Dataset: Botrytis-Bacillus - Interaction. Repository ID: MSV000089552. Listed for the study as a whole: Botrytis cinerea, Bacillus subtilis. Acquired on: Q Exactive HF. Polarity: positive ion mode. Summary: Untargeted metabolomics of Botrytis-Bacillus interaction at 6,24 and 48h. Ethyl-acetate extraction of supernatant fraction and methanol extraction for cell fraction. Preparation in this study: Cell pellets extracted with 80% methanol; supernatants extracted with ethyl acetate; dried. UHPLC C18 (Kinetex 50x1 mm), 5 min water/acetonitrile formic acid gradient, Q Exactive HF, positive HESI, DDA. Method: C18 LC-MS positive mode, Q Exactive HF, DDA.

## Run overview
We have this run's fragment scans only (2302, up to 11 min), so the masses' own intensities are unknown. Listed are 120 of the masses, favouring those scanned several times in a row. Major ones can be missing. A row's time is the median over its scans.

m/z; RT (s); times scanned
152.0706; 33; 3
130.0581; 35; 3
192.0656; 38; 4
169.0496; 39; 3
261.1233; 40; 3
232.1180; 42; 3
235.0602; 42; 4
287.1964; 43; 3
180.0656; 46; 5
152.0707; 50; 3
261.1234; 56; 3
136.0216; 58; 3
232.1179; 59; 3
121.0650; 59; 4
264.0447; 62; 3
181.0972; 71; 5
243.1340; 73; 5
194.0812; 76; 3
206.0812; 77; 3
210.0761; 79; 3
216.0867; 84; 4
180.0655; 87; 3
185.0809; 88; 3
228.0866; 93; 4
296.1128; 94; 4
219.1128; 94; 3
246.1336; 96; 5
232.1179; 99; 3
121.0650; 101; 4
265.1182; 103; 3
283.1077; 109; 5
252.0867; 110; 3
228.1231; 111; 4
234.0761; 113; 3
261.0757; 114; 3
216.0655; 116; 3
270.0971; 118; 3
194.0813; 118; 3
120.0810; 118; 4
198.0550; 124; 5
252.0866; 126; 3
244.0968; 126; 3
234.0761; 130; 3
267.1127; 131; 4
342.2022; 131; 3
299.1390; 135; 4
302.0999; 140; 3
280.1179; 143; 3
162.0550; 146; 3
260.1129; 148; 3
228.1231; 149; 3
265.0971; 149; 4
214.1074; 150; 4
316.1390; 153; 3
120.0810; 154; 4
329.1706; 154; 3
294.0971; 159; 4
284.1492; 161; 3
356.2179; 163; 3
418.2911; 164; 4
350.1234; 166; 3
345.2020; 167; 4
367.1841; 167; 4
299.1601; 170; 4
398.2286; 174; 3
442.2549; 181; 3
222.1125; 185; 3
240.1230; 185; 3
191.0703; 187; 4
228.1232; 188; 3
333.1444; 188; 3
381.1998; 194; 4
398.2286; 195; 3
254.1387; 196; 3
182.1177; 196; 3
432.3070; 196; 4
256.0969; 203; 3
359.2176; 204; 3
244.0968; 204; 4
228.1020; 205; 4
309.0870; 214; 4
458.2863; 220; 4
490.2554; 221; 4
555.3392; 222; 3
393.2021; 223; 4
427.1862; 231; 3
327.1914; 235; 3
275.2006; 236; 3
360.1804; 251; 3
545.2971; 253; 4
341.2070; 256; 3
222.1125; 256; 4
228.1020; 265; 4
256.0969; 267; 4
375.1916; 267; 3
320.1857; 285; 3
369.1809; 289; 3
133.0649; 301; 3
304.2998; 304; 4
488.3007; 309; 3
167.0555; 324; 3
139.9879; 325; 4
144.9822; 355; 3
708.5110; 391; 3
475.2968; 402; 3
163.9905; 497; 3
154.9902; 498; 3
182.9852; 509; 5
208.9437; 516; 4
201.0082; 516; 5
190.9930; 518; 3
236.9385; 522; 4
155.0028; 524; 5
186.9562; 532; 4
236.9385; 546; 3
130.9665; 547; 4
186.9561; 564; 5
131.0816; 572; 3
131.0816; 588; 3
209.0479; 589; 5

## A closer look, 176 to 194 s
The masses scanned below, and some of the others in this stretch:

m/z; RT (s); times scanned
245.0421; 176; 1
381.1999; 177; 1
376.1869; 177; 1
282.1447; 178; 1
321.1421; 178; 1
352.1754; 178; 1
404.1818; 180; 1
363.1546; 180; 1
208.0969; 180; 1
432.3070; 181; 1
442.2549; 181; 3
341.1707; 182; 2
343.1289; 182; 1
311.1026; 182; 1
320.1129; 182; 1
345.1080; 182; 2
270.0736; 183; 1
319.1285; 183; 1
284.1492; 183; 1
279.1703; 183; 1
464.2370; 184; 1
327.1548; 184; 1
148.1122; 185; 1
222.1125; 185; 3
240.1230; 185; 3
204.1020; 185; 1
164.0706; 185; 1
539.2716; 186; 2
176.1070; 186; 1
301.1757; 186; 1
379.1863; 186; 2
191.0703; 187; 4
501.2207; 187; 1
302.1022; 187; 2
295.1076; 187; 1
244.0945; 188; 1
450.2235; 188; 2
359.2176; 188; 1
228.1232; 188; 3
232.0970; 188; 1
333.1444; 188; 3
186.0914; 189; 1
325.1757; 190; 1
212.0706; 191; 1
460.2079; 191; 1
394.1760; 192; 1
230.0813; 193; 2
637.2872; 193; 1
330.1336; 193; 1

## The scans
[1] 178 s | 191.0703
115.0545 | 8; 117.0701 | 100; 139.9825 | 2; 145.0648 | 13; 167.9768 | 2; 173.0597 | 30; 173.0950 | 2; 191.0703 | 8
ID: Composition C11H11O3+; not identified further.
Peaks: 191.0703 C11H11O3+ (precursor); 173.0597 C11H9O2+ (loss of H2O); 145.0648 C10H9O+ (loss of CH2O2); 117.0701 C9H9+ (loss of C2H2O3); 115.0545 C9H7+ (loss of C2H4O3)

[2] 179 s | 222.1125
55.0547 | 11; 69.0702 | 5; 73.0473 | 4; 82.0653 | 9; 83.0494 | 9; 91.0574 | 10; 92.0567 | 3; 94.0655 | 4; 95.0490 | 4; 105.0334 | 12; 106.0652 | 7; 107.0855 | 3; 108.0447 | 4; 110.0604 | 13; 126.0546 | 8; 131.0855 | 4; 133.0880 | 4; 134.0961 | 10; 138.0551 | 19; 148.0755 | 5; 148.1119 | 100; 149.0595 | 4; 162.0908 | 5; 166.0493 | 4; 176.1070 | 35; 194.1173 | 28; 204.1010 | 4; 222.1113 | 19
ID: C12H16NO3+; most likely C12H15NO3 as [M+H]+. No structure assigned.
Peaks: 222.1113 C12H16NO3+ (precursor); 194.1173 C11H16NO2+ (loss of CO); 176.1070 C11H14NO+ (loss of CH2O2); 162.0908 C10H12NO+ (loss of C2H4O2); 148.1119 C10H14N+ (loss of C2H2O3); 148.0755 C9H10NO+ (loss of C3H6O2); 138.0551 C7H8NO2+ (loss of C5H8O); 134.0961 C9H12N+ (loss of C3H4O3); 126.0546 C6H8NO2+ (loss of C6H8O); 110.0604 C6H8NO+; 108.0447 C6H6NO+; 106.0652 C7H8N+; 105.0334 C7H5O+; 95.0490 C6H7O+; 83.0494 C5H7O+; 82.0653 C5H8N+; 69.0702 C5H9+; 55.0547 C4H7+
Ranked candidates for C12H15NO3 [M+H]+: 15% CCC(C)C1C(=O)OCc2ccc(C=O)n21; 12% CC(C)CC1C(=O)OCc2ccc(C=O)n21; 3% Cc1ccc(C=O)n1C1C(=O)OC(C)C1C (in silico); 70% none of these

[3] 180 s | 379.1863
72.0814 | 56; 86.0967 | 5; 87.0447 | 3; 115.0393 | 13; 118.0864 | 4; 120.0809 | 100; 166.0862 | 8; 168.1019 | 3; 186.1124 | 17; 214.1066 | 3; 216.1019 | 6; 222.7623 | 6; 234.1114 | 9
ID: C19H27N2O6+; most likely C19H26N2O6 as [M+H]+. No structure assigned.
Peaks: 216.1019 C13H14NO2+; 186.1124 C9H16NO3+; 166.0862 C9H12NO2+; 120.0809 C8H10N+; 115.0393 C5H7O3+; 86.0967 C5H12N+; 72.0814 C4H10N+
Ranked candidates for C19H26N2O6 [M+H]+: 12% CC(C)C(NC(=O)C(Cc1ccccc1)NC(=O)CCCC(=O)O)C(=O)O (in silico); 88% none of these

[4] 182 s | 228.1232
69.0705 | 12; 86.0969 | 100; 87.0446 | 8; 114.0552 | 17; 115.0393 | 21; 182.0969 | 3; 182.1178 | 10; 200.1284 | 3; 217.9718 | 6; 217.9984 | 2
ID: Composition C11H18NO4+; not identified further. Likely class: Carboxylic acids and derivatives.
Peaks: 182.1178 C10H16NO2+ (loss of CH2O2); 115.0393 C5H7O3+; 114.0552 C5H8NO2+; 87.0446 C4H7O2+; 86.0969 C5H12N+; 69.0705 C5H9+

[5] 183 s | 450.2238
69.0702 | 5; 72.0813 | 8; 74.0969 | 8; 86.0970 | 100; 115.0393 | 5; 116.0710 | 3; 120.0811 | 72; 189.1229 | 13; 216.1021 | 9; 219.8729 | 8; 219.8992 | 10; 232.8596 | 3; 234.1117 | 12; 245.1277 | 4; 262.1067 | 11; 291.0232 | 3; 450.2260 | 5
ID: C22H32N3O7+; most likely C22H31N3O7 as [M+H]+. No structure assigned. Likely class: Polypeptides.
Peaks: 450.2260 C22H32N3O7+ (precursor); 216.1021 C13H14NO2+; 189.1229 C8H17N2O3+; 120.0811 C8H10N+; 115.0393 C5H7O3+; 86.0970 C5H12N+; 74.0969 C4H12N+; 72.0813 C4H10N+; 69.0702 C5H9+

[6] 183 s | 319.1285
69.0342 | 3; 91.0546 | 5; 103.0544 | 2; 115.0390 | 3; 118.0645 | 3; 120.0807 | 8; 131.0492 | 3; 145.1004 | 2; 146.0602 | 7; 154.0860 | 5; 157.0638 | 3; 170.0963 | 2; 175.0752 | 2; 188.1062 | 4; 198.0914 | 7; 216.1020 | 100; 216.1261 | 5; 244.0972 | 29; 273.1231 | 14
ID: C16H19N2O5+; most likely C16H18N2O5 as [M+H]+. No structure assigned.
Peaks: 273.1231 C15H17N2O3+ (loss of CH2O2); 244.0972 C14H14NO3+ (loss of C2H5NO2); 216.1020 C13H14NO2+; 198.0914 C13H12NO+; 154.0860 C8H12NO2+; 146.0602 C9H8NO+; 120.0807 C8H10N+; 91.0546 C7H7+

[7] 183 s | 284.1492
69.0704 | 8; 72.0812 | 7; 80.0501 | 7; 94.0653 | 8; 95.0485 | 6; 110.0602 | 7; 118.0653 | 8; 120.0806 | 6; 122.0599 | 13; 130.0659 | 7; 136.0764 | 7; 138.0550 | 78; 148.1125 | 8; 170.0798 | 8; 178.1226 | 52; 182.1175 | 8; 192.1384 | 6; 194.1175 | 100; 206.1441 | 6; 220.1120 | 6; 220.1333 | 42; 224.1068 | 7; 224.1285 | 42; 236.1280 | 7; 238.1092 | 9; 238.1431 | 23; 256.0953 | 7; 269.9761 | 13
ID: Composition C14H22NO5+; not identified further. Likely class: Carboxylic acids and derivatives.
Peaks: 236.1280 C13H18NO3+ (loss of CH4O2); 224.1285 C12H18NO3+ (loss of C2H4O2); 220.1333 C13H18NO2+ (loss of CH2O2 + H2O); 194.1175 C11H16NO2+ (loss of C3H6O3); 192.1384 C12H18NO+ (loss of C2H4O4); 182.1175 C10H16NO2+; 178.1226 C11H16NO+; 148.1125 C10H14N+; 138.0550 C7H8NO2+; 136.0764 C8H10NO+; 130.0659 C9H8N+; 122.0599 C7H8NO+; 120.0806 C8H10N+; 118.0653 C8H8N+; 110.0602 C6H8NO+; 95.0485 C6H7O+; 94.0653 C6H8N+; 80.0501 C5H6N+; 72.0812 C4H10N+; 69.0704 C5H9+

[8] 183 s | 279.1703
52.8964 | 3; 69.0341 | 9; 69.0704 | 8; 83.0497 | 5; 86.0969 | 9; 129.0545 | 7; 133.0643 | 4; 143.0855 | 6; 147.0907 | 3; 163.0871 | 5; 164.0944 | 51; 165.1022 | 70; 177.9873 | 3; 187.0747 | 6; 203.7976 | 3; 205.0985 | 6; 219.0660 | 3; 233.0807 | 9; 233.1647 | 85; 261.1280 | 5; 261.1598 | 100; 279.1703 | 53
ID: C15H23N2O3+; most likely C15H22N2O3 as [M+H]+. No structure assigned.
Peaks: 279.1703 C15H23N2O3+ (precursor); 261.1598 C15H21N2O2+ (loss of H2O); 233.1647 C14H21N2O+ (loss of CH2O2); 205.0985 C11H13N2O2+ (loss of C4H10O); 165.1022 C9H13N2O+; 164.0944 C9H12N2O+•; 163.0871 C9H11N2O+; 143.0855 C11H11+; 129.0545 C6H9O3+; 86.0969 C5H12N+; 83.0497 C5H7O+; 69.0704 C5H9+; 69.0341 C4H5O+

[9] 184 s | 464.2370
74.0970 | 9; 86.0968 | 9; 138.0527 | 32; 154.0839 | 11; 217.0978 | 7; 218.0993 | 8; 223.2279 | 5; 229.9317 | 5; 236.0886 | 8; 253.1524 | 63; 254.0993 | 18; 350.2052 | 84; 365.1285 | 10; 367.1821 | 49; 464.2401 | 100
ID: C21H35N3NaO7+; most likely C21H35N3O7 as [M+Na]+. No structure assigned. Likely class: Carboxylic acids and derivatives. This ion alone may not settle the call.
Peaks: 464.2401 C21H35N3NaO7+ (precursor); 350.2052 C16H29N3NaO4+; 254.0993 C7H16N3O7+; 253.1524 C11H22N2NaO3+; 236.0886 C7H14N3O6+; 217.0978 C12H13N2O2+; 154.0839 C6H13NNaO2+; 138.0527 C5H9NNaO2+; 86.0968 C5H12N+; 74.0970 C4H12N+

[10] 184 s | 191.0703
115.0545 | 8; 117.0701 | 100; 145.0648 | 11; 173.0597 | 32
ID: Composition C11H11O3+; not identified further.
Peaks: 173.0597 C11H9O2+ (loss of H2O); 145.0648 C10H9O+ (loss of CH2O2); 117.0701 C9H9+ (loss of C2H2O3); 115.0545 C9H7+ (loss of C2H4O3)

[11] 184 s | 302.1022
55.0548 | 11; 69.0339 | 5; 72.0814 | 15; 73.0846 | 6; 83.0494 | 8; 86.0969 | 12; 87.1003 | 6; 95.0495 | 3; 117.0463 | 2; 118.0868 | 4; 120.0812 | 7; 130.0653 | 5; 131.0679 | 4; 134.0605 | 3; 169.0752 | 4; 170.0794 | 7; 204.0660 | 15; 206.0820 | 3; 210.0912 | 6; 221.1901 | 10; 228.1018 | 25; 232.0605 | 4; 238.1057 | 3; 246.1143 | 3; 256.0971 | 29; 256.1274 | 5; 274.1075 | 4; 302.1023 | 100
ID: Composition C16H16NO5+; not identified further. This ion alone may not settle the call.
Peaks: 302.1023 C16H16NO5+ (precursor); 274.1075 C15H16NO4+ (loss of CO); 256.0971 C15H14NO3+ (loss of CH2O2); 232.0605 C12H10NO4+ (loss of C4H6O); 228.1018 C14H14NO2+ (loss of C2H2O3); 210.0912 C14H12NO+ (loss of C2H4O4); 206.0820 C11H12NO3+ (loss of C5H4O2); 204.0660 C11H10NO3+ (loss of C5H6O2); 134.0605 C8H8NO+; 130.0653 C9H8N+; 120.0812 C8H10N+; 95.0495 C6H7O+; 83.0494 C5H7O+; 72.0814 C4H10N+; 69.0339 C4H5O+; 55.0548 C4H7+

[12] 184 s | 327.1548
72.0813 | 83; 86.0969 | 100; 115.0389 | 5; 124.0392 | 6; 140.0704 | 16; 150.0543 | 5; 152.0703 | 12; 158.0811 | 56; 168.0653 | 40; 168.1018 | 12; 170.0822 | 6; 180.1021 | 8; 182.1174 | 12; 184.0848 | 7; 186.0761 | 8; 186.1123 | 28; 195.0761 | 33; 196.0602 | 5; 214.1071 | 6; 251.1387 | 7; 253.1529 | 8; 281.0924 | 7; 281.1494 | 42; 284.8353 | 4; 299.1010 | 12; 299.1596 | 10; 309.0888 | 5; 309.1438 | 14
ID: C15H23N2O6+; most likely C15H22N2O6 as [M+H]+. No structure assigned.
Peaks: 281.1494 C14H21N2O4+ (loss of CH2O2); 251.1387 C13H19N2O3+ (loss of C2H4O3); 214.1071 C10H16NO4+; 196.0602 C9H10NO4+; 195.0761 C9H11N2O3+; 186.1123 C9H16NO3+; 186.0761 C8H12NO4+; 182.1174 C10H16NO2+; 180.1021 C10H14NO2+; 170.0822 C8H12NO3+; 168.1018 C9H14NO2+; 168.0653 C8H10NO3+; 158.0811 C7H12NO3+; 152.0703 C8H10NO2+; 140.0704 C7H10NO2+; 124.0392 C6H6NO2+; 115.0389 C5H7O3+; 86.0969 C5H12N+; 72.0813 C4H10N+

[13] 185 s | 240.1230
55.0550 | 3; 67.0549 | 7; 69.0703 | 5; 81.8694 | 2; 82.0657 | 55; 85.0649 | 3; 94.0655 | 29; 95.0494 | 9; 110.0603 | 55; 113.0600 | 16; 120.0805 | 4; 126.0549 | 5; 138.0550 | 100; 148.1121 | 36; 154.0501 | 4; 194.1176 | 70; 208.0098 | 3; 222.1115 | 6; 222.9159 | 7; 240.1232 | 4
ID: C12H18NO4+; most likely C12H17NO4 as [M+H]+. No structure assigned.
Peaks: 240.1232 C12H18NO4+ (precursor); 194.1176 C11H16NO2+ (loss of CH2O2); 148.1121 C10H14N+ (loss of C2H4O4); 138.0550 C7H8NO2+; 126.0549 C6H8NO2+; 113.0600 C6H9O2+; 110.0603 C6H8NO+; 95.0494 C6H7O+; 94.0655 C6H8N+; 82.0657 C5H8N+; 69.0703 C5H9+; 67.0549 C5H7+

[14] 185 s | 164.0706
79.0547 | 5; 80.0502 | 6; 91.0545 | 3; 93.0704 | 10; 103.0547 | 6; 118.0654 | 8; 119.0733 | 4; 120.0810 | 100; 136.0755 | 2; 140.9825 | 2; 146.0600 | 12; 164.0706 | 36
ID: C9H10NO2+; most likely C9H9NO2 as [M+H]+. No structure assigned.
Peaks: 164.0706 C9H10NO2+ (precursor); 146.0600 C9H8NO+ (loss of H2O); 120.0810 C8H10N+ (loss of CO2); 118.0654 C8H8N+ (loss of CH2O2); 103.0547 C8H7+ (loss of CH3NO2); 93.0704 C7H9+ (loss of C2HNO2); 80.0502 C5H6N+ (loss of C4H4O2); 79.0547 C6H7+ (loss of C3H3NO2)

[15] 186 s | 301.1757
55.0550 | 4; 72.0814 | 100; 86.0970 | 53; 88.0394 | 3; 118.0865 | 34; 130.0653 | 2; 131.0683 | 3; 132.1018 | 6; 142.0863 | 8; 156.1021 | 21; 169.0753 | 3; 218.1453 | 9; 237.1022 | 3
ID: C14H25N2O5+; most likely C14H24N2O5 as [M+H]+. No structure assigned. Likely class: Carboxylic acids and derivatives.
Peaks: 156.1021 C8H14NO2+; 142.0863 C7H12NO2+; 132.1018 C6H14NO2+; 118.0865 C5H12NO2+; 86.0970 C5H12N+; 72.0814 C4H10N+; 55.0550 C4H7+

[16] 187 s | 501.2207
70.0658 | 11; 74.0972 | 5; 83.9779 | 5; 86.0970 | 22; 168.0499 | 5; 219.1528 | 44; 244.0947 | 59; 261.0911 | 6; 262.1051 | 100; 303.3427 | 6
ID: Appears at about the same time as scan 13, and together they fit one molecule, C12H17NO4, as [M+H]+ there and [2M+Na]+ here. The ion is then C24H34N2NaO8+.
Peaks: 262.1051 C12H17NNaO4+; 261.0911 C18H13O2+; 244.0947 C12H15NNaO3+; 168.0499 C4H10NO6+; 86.0970 C5H12N+; 74.0972 C4H12N+; 70.0658 C4H8N+

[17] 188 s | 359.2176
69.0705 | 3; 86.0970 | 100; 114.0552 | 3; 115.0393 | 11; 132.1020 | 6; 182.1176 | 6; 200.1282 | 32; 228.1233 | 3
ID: C17H31N2O6+; most likely C17H30N2O6 as [M+H]+. No structure assigned. Likely class: Carboxylic acids and derivatives.
Peaks: 200.1282 C10H18NO3+; 182.1176 C10H16NO2+; 132.1020 C6H14NO2+; 115.0393 C5H7O3+; 86.0970 C5H12N+
Ranked candidates for C17H30N2O6 [M+H]+: 12% CCC(C)C(NC(=O)C(NC(=O)CCCC(=O)O)C(C)CC)C(=O)O (in silico); 88% none of these

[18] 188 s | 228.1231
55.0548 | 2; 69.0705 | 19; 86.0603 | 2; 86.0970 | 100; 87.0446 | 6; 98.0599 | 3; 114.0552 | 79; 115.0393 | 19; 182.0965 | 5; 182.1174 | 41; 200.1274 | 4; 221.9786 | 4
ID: Composition C11H18NO4+; not identified further.
Peaks: 182.1174 C10H16NO2+ (loss of CH2O2); 115.0393 C5H7O3+; 114.0552 C5H8NO2+; 87.0446 C4H7O2+; 86.0970 C5H12N+; 69.0705 C5H9+

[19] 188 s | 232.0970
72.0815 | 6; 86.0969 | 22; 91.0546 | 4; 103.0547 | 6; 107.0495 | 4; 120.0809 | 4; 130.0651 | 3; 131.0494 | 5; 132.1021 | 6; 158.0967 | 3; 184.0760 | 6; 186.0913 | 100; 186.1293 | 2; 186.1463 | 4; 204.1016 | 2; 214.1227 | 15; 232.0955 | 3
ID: Composition C13H14NO3+; not identified further.
Peaks: 232.0955 C13H14NO3+ (precursor); 186.0913 C12H12NO+ (loss of CH2O2); 184.0760 C12H10NO+ (loss of CH4O2); 131.0494 C9H7O+; 120.0809 C8H10N+; 103.0547 C8H7+; 91.0546 C7H7+
Ranked candidates for C13H13NO3 [M+H]+: 8% 2-(but-3-ynoylamino)-3-phenylpropanoic acid, C#CCC(=O)NC(Cc1ccccc1)C(=O)O; 7% 2-(furan-2-ylamino)-3-phenylpropanoic acid, O=C(O)C(Cc1ccccc1)Nc1ccco1; 3% O=C(O)C(Cc1ccccc1)N1CC=CC1=O (in silico); 82% none of these

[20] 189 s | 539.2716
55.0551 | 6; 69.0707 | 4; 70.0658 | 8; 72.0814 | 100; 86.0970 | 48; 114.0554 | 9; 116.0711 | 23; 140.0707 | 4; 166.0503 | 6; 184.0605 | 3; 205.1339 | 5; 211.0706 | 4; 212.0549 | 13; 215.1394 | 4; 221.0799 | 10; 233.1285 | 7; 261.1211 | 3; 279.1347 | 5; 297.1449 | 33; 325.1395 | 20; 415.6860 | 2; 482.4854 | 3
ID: Small ions: 116.0711 C5H10NO2+, 114.0554 C5H8NO2+, 86.0970 C5H12N+, 72.0814 C4H10N+, 70.0658 C4H8N+. Candidate ion formulas, none certain: C25H39N4O9+ 0.14.

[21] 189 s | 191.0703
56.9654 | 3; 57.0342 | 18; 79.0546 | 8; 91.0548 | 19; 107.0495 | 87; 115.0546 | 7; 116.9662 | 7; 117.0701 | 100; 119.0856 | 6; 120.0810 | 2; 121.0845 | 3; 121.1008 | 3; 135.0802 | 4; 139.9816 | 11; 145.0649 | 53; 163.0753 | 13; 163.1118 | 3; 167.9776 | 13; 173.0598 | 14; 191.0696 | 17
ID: Level 3: related to the [M+H-H2O]+ ion of Caffeic acid, O=C(O)C=Cc1ccc(O)c(O)c1, with +C2H4 (+28.0313 Da). That gives C11H11O3+. The scaffold is a hypothesis.
Peaks: 191.0696 C11H11O3+ (precursor); 173.0598 C11H9O2+ (loss of H2O); 163.0753 C10H11O2+ (loss of CO); 145.0649 C10H9O+ (loss of CH2O2); 135.0802 C9H11O+ (loss of C2O2); 119.0856 C9H11+ (loss of C2O3); 117.0701 C9H9+ (loss of C2H2O3); 107.0495 C7H7O+ (loss of C4H4O2); 91.0548 C7H7+; 79.0546 C6H7+

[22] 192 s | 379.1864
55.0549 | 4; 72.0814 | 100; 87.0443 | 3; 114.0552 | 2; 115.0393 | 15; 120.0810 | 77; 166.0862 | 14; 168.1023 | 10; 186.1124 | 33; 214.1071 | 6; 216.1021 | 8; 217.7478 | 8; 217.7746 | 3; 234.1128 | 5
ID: C19H27N2O6+; most likely C19H26N2O6 as [M+H]+. No structure assigned. Likely class: Carboxylic acids and derivatives.
Peaks: 234.1128 C13H16NO3+; 216.1021 C13H14NO2+; 214.1071 C10H16NO4+; 186.1124 C9H16NO3+; 168.1023 C9H14NO2+; 166.0862 C9H12NO2+; 120.0810 C8H10N+; 115.0393 C5H7O3+; 72.0814 C4H10N+; 55.0549 C4H7+
Ranked candidates for C19H26N2O6 [M+H]+: 12% CC(C)C(NC(=O)C(Cc1ccccc1)NC(=O)CCCC(=O)O)C(=O)O (in silico); 88% none of these

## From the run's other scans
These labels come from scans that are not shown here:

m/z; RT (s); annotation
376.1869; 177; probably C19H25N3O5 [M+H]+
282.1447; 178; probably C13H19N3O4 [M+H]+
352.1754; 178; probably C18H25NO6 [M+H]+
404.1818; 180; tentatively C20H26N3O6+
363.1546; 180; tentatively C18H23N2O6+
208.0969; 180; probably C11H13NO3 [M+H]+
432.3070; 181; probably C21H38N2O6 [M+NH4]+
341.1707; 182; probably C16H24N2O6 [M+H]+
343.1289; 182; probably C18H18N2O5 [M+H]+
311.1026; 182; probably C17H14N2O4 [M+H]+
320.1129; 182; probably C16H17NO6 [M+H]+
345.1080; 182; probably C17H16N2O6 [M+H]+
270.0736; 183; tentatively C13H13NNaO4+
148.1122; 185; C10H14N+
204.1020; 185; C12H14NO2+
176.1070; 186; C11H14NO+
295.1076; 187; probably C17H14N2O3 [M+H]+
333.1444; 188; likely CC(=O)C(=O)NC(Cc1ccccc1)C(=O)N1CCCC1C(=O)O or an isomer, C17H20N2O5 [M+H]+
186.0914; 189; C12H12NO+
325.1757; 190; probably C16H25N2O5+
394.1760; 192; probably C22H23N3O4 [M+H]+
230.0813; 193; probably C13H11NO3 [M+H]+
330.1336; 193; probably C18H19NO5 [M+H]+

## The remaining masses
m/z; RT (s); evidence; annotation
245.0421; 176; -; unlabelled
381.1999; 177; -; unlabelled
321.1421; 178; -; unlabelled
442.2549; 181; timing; probably [M+H]+ of the molecule that gives 464.2370 (C21H35N3O7)
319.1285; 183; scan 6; probably C16H18N2O5 [M+H]+
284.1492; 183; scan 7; C14H22NO5+
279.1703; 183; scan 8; probably C15H22N2O3 [M+H]+
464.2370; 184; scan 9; probably C21H35N3O7 [M+Na]+
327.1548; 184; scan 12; probably C15H22N2O6 [M+H]+
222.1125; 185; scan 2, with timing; probably [M+H-H2O]+ of the molecule that gives 240.1230 (C12H17NO4)
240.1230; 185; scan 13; probably C12H17NO4 [M+H]+
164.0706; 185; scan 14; probably C9H9NO2 [M+H]+
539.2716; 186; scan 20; unlabelled
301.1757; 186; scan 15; probably C14H24N2O5 [M+H]+
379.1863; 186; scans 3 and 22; probably C19H26N2O6 [M+H]+
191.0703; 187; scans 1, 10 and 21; C11H11O3+
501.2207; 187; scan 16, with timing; probably [2M+Na]+ of the molecule that gives 240.1230 (C12H17NO4)
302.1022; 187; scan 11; probably C16H16NO5+
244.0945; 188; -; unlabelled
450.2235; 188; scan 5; probably C22H31N3O7 [M+H]+
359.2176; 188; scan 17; probably C17H30N2O6 [M+H]+
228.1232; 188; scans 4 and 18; C11H18NO4+
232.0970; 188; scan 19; C13H14NO3+
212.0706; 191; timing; probably [M+H-H2O]+ of the molecule that gives 230.0813 (C13H11NO3)
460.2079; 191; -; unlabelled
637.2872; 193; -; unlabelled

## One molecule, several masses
- At 184 s, 2 masses probably come from one molecule, C21H35N3O7: 464.2370 [M+Na]+ and 442.2549 [M+H]+.
- At 185 s, 3 masses probably come from one molecule, C12H17NO4: 240.1230 [M+H]+, 222.1125 [M+H-H2O]+ and 501.2207 [2M+Na]+.
- At 193 s, 2 masses probably come from one molecule, C13H11NO3: 230.0813 [M+H]+ and 212.0706 [M+H-H2O]+.